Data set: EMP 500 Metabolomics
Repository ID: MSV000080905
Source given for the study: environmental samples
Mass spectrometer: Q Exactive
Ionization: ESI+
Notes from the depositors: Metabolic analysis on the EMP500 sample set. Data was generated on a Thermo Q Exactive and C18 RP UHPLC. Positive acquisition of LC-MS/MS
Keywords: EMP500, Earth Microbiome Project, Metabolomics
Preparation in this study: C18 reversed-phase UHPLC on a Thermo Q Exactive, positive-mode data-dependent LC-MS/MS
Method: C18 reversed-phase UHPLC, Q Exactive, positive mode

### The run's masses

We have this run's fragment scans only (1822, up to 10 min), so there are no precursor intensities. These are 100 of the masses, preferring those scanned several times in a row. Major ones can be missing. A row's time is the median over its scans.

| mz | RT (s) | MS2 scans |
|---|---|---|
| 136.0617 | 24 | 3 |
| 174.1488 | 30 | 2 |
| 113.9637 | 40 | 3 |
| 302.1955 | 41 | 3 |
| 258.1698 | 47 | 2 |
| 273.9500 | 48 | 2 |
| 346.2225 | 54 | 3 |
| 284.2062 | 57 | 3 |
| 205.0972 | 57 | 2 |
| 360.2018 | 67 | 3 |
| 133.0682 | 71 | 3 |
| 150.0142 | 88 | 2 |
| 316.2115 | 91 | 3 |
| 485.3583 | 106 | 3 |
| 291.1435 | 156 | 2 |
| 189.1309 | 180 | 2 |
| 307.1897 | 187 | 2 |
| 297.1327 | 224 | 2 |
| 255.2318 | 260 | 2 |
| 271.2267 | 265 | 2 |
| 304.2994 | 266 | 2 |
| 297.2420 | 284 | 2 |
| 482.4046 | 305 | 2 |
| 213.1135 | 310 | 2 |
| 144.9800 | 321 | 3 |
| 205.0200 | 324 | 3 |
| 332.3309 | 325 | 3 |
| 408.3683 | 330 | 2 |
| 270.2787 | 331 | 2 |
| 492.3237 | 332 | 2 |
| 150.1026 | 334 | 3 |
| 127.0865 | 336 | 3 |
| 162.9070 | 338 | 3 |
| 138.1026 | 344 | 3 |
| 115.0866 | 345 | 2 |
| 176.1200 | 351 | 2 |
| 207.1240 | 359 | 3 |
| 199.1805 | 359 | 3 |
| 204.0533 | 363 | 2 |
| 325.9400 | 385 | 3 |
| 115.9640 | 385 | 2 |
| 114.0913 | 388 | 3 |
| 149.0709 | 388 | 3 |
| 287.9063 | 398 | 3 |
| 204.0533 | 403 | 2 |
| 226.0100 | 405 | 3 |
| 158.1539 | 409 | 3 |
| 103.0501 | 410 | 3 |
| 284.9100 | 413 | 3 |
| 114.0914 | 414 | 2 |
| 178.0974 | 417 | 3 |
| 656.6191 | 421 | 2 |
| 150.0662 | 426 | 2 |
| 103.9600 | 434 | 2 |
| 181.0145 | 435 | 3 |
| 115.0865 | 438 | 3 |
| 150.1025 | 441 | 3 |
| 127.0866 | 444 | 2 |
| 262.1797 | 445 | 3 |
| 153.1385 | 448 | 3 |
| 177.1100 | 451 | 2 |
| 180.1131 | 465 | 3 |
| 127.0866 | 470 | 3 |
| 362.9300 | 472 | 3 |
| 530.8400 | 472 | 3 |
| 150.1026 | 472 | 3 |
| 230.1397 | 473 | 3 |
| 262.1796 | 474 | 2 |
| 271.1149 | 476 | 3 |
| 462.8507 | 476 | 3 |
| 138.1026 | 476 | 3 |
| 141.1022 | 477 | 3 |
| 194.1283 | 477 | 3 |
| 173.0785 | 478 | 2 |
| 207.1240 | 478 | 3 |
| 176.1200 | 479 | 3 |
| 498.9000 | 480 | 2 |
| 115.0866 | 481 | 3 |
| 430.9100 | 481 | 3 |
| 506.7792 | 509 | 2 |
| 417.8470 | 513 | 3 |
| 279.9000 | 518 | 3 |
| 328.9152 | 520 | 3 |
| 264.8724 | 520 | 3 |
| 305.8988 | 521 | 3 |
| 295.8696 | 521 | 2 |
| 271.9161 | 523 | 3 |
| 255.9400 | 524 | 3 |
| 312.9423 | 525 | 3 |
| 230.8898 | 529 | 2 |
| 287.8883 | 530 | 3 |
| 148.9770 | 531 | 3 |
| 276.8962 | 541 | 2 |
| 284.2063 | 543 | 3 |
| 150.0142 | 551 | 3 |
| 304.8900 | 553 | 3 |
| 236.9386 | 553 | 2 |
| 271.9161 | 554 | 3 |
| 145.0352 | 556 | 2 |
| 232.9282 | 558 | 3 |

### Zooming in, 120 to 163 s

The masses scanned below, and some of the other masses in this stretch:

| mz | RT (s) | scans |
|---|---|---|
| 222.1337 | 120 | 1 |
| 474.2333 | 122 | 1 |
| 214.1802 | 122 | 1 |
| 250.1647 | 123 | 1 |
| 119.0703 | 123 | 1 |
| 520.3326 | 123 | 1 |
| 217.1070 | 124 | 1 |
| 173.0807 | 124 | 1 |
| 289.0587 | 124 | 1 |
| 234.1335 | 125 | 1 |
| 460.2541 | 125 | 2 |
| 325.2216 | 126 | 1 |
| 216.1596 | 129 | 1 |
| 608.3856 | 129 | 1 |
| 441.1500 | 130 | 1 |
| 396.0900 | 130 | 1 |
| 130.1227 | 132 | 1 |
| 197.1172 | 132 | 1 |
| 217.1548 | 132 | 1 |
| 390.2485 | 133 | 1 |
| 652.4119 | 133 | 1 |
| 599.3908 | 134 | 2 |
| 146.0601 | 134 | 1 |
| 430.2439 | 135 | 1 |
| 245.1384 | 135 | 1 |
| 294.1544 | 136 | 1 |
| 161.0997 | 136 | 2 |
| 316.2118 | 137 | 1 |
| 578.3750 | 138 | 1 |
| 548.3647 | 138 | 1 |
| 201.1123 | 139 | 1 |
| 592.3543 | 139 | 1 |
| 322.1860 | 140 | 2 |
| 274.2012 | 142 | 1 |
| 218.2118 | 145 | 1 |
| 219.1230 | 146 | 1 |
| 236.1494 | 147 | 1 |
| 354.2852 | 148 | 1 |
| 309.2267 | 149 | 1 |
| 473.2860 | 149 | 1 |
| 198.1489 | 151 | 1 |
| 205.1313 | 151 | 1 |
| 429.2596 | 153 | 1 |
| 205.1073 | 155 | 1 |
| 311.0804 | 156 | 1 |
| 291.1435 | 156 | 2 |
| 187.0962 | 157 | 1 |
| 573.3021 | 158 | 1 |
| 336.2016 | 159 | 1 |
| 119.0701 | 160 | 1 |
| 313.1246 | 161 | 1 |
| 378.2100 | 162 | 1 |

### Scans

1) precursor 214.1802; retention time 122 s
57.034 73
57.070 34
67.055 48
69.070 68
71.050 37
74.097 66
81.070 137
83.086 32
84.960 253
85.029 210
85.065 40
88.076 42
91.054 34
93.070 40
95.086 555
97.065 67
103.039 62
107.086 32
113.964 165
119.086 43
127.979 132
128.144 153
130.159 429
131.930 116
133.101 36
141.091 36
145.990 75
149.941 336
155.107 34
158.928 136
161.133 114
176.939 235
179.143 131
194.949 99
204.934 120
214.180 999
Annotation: Composition C12H24NO2+; not identified further.

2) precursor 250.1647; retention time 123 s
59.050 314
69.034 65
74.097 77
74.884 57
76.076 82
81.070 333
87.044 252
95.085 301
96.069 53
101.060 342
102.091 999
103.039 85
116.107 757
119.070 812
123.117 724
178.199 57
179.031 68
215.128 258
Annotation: Ion formula probably C11H24NO5+.

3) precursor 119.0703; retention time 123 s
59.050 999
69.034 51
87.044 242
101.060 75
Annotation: Composition C5H11O3+; not identified further.

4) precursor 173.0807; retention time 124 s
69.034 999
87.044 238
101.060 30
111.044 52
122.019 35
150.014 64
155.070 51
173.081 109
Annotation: Assigned product ions: 111.044 C6H7O2+, 87.044 C4H7O2+, 69.034 C4H5O+. Composition C8H13O4+; not identified further. Possibly formed in the source.

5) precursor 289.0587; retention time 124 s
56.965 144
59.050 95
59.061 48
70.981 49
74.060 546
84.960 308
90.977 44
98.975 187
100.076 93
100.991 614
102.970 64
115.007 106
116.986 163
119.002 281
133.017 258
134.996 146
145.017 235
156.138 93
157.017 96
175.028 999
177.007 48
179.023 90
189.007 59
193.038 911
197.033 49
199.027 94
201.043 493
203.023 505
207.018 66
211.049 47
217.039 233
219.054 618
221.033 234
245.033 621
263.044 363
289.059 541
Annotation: Probably not a sample metabolite as such: calcium adduct ion, CaC10H17O7+.

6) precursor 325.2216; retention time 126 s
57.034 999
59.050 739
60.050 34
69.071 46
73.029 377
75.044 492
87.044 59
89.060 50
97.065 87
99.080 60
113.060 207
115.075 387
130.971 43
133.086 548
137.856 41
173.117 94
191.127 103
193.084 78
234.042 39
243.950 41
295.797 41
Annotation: Peaks explained: 133.086 C6H13O3+, 115.075 C6H11O2+, 75.044 C3H7O2+, 73.029 C3H5O2+, 59.050 C3H7O+, 57.034 C3H5O+. C15H33O7+; most likely C15H32O7 as [M+H]+. No structure assigned.
Ranked candidates for C15H32O7 [M+H]+:
  CC(O)COCC(COCC(C)OCC(C)O)OCC(C)O (0.12)
  CC(O)COC(C)COCC(O)COC(C)COC(C)CO (0.05)
  something else (0.83)

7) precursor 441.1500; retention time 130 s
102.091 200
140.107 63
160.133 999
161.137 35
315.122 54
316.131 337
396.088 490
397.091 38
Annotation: Low-mass fragments fit 160.133 C8H18NO2+, 140.107 C8H14NO+, 102.091 C5H12NO+. No confident formula. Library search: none.

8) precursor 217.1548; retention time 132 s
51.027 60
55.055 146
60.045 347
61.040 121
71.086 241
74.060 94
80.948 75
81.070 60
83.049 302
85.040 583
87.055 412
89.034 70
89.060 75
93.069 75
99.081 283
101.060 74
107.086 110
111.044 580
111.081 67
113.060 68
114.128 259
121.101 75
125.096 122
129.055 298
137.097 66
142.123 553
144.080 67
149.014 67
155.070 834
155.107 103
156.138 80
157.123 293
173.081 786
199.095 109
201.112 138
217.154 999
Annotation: Neutral losses: C2H5NO2 to 142.123. C10H21N2O3+; most likely C10H20N2O3 as [M+H]+. No structure assigned. This scan alone may not settle the call.

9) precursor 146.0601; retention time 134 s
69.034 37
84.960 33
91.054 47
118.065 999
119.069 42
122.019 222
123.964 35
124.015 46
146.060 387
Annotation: Composition C9H8NO+; not identified further. Likely class: Indoles and derivatives.

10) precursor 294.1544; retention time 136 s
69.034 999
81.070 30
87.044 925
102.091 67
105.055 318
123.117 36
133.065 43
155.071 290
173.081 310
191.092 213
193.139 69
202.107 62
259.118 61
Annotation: Composition C12H24NO7+; not identified further.

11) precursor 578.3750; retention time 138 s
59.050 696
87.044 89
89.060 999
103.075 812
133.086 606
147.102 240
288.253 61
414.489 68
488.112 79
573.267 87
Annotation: Likely COCCOCCOCCOCCOCCOCCOCCOCCOCCOCCOCCOCCO (C25H52O13, [M+NH4]+).
Ranked candidates for C25H52O13 [M+NH4]+:
  COCCOCCOCCOCCOCCOCCOCCOCCOCCOCCOCCOCCO (0.72)
  something else (0.28)

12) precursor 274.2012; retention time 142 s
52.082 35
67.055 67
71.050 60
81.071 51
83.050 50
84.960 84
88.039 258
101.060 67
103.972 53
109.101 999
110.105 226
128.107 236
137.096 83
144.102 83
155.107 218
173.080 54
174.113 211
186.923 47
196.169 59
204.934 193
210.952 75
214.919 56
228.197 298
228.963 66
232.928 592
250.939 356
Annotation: Fragments: 228.197 C13H26NO2+, 174.113 C8H16NO3+, 155.107 C9H15O2+, 128.107 C7H14NO+, 109.101 C8H13+, 88.039 C3H6NO2+. Composition C14H28NO4+; not identified further.

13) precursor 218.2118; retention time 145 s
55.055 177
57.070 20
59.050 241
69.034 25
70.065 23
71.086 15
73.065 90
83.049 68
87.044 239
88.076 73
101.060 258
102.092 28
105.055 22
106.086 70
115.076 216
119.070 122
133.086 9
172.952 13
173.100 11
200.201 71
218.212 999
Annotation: Composition C12H28NO2+; not identified further.

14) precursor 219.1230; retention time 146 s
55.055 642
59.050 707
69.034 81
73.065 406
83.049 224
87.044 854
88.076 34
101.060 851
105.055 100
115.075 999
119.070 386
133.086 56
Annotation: C10H19O5+; most likely C10H18O5 as [M+H]+. No structure assigned.
Ranked candidates for C10H18O5 [M+H]+:
  3-(3-hydroxypentanoyloxy)pentanoic acid, CCC(O)CC(=O)OC(CC)CC(=O)O (0.04)
  methyl 3-(3-hydroxybutanoyloxy)pentanoate, CCC(CC(=O)OC)OC(=O)CC(C)O (0.04)
  3-(3-hydroxyhexanoyloxy)butanoic acid, CCCC(O)CC(=O)OC(C)CC(=O)O (0.04)
  something else (0.88)

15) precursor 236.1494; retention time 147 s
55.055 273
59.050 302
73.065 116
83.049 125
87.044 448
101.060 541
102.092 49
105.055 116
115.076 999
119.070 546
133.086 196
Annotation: Appears at about the same time as scan 14, and together they fit one molecule, C10H18O5, as [M+H]+ there and [M+NH4]+ here. So this ion is probably C10H22NO5+.
Ranked candidates for C10H18O5 [M+NH4]+:
  methyl 3-(3-hydroxybutanoyloxy)pentanoate, CCC(CC(=O)OC)OC(=O)CC(C)O (0.09)
  3-(3-hydroxypentanoyloxy)pentanoic acid, CCC(O)CC(=O)OC(CC)CC(=O)O (0.08)
  3-(3-hydroxyhexanoyloxy)butanoic acid, CCCC(O)CC(=O)OC(C)CC(=O)O (0.03)
  something else (0.80)

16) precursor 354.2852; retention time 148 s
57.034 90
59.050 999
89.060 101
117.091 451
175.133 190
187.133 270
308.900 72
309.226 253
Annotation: Assigned ions: 187.133 C10H19O3+, 117.091 C6H13O2+, 59.050 C3H7O+. C17H40NO6+; most likely C17H36O6 as [M+NH4]+. No structure assigned. Likely class: Organooxygen compounds.
Ranked candidates for C17H36O6 [M+NH4]+:
  CCOCC(C)OCC(C)OCC(C)OCC(C)OCC(C)O (0.46)
  CCOC(C)COC(C)COC(C)COC(C)COC(C)CO (0.29)
  something else (0.25)

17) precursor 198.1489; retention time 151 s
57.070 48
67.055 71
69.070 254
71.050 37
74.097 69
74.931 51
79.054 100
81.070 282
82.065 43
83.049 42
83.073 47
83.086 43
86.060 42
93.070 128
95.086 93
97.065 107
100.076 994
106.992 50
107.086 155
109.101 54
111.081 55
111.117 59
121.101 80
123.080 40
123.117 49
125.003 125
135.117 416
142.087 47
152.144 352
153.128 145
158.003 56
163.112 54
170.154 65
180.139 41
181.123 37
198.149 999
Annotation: Assigned ions: 152.144 C10H18N+, 135.117 C10H15+, 107.086 C8H11+, 100.076 C5H10NO+, 81.070 C6H9+, 69.070 C5H9+. Composition C11H20NO2+; not identified further.

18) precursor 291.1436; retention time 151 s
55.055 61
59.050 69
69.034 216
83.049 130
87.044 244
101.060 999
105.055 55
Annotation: Assigned ions: 101.060 C5H9O2+, 87.044 C4H7O2+, 83.049 C5H7O+, 69.034 C4H5O+. C13H23O7+; most likely C13H22O7 as [M+H]+. No structure assigned.

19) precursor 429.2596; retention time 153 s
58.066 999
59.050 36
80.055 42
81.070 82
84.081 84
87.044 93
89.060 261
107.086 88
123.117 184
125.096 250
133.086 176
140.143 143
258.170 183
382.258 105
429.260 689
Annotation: C21H37N2O7+; most likely C21H36N2O7 as [M+H]+. No structure assigned.

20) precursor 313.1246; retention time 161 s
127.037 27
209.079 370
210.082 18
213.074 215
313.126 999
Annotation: Comes out with scan 18, and the two masses fit one molecule, C13H22O7, as [M+H]+ there and [M+Na]+ here. Tentatively COC(=O)CC(C)OC(=O)CC(C)OC(=O)CC(C)O (C13H22O7, [M+Na]+).
Ranked candidates for C13H22O7 [M+Na]+:
  COC(=O)CC(C)OC(=O)CC(C)OC(=O)CC(C)O (0.61)
  something else (0.39)

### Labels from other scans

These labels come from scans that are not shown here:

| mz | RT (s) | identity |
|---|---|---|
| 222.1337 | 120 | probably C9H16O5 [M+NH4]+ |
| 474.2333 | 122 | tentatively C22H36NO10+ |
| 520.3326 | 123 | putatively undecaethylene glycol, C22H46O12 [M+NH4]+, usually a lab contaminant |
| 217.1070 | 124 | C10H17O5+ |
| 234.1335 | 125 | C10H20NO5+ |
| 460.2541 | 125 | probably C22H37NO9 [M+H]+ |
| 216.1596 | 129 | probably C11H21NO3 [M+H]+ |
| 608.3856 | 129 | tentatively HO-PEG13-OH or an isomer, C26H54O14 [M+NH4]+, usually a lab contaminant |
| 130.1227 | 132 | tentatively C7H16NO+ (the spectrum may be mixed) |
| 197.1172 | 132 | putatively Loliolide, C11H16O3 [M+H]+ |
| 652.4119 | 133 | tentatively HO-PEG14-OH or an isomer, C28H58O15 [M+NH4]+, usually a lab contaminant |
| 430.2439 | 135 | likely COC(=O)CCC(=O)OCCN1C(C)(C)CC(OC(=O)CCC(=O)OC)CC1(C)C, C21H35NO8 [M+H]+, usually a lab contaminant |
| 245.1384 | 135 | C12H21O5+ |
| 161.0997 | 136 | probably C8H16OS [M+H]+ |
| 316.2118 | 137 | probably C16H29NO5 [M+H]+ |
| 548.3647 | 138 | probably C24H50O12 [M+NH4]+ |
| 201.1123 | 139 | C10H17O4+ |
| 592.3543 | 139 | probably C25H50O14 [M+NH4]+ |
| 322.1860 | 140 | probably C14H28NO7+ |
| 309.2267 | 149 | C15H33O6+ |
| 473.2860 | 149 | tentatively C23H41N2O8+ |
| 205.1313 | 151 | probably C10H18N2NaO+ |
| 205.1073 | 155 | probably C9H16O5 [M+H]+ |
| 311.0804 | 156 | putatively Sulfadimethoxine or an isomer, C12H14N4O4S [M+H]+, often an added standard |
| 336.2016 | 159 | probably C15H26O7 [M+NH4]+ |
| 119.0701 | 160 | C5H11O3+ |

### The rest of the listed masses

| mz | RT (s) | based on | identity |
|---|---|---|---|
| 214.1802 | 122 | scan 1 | C12H24NO2+ |
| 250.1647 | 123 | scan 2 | tentatively C11H24NO5+ |
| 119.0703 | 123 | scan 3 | C5H11O3+ |
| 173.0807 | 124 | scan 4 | C8H13O4+ |
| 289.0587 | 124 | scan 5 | probably a calcium adduct ion |
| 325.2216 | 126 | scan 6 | probably C15H32O7 [M+H]+ |
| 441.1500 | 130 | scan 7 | unassigned |
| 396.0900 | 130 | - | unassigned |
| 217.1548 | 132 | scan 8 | probably C10H20N2O3 [M+H]+ |
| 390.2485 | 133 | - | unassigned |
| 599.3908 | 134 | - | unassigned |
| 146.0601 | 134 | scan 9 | C9H8NO+ |
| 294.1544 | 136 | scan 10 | C12H24NO7+ |
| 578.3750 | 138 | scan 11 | likely COCCOCCOCCOCCOCCOCCOCCOCCOCCOCCOCCOCCO, C25H52O13 [M+NH4]+, usually a lab contaminant |
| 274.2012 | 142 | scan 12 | C14H28NO4+ |
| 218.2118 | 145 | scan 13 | C12H28NO2+ |
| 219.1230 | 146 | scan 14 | probably C10H18O5 [M+H]+ |
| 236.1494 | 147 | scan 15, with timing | probably [M+NH4]+ of the molecule that gives 219.1230 (C10H18O5) |
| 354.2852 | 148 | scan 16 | probably C17H36O6 [M+NH4]+ |
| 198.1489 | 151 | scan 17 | C11H20NO2+ |
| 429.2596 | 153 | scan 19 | probably C21H36N2O7 [M+H]+ |
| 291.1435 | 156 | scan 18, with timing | probably [M+H]+ of the molecule that gives 313.1246 (tentatively COC(=O)CC(C)OC(=O)CC(C)OC(=O)CC(C)O) |
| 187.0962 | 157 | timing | probably [M+H-H2O]+ of the molecule that gives 205.1073 (C9H16O5) |
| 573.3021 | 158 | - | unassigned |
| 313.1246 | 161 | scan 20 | tentatively COC(=O)CC(C)OC(=O)CC(C)OC(=O)CC(C)O, C13H22O7 [M+Na]+ |
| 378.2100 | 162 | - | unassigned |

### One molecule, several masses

- At 146 s, 2 masses probably come from one molecule, C10H18O5: 219.1230 [M+H]+ and 236.1494 [M+NH4]+.
- At 155 s, 2 masses probably come from one molecule, C9H16O5: 205.1073 [M+H]+ and 187.0962 [M+H-H2O]+.
- At 161 s, 2 masses probably come from one molecule, tentatively COC(=O)CC(C)OC(=O)CC(C)OC(=O)CC(C)O (C13H22O7): 313.1246 [M+Na]+ and 291.1435 [M+H]+.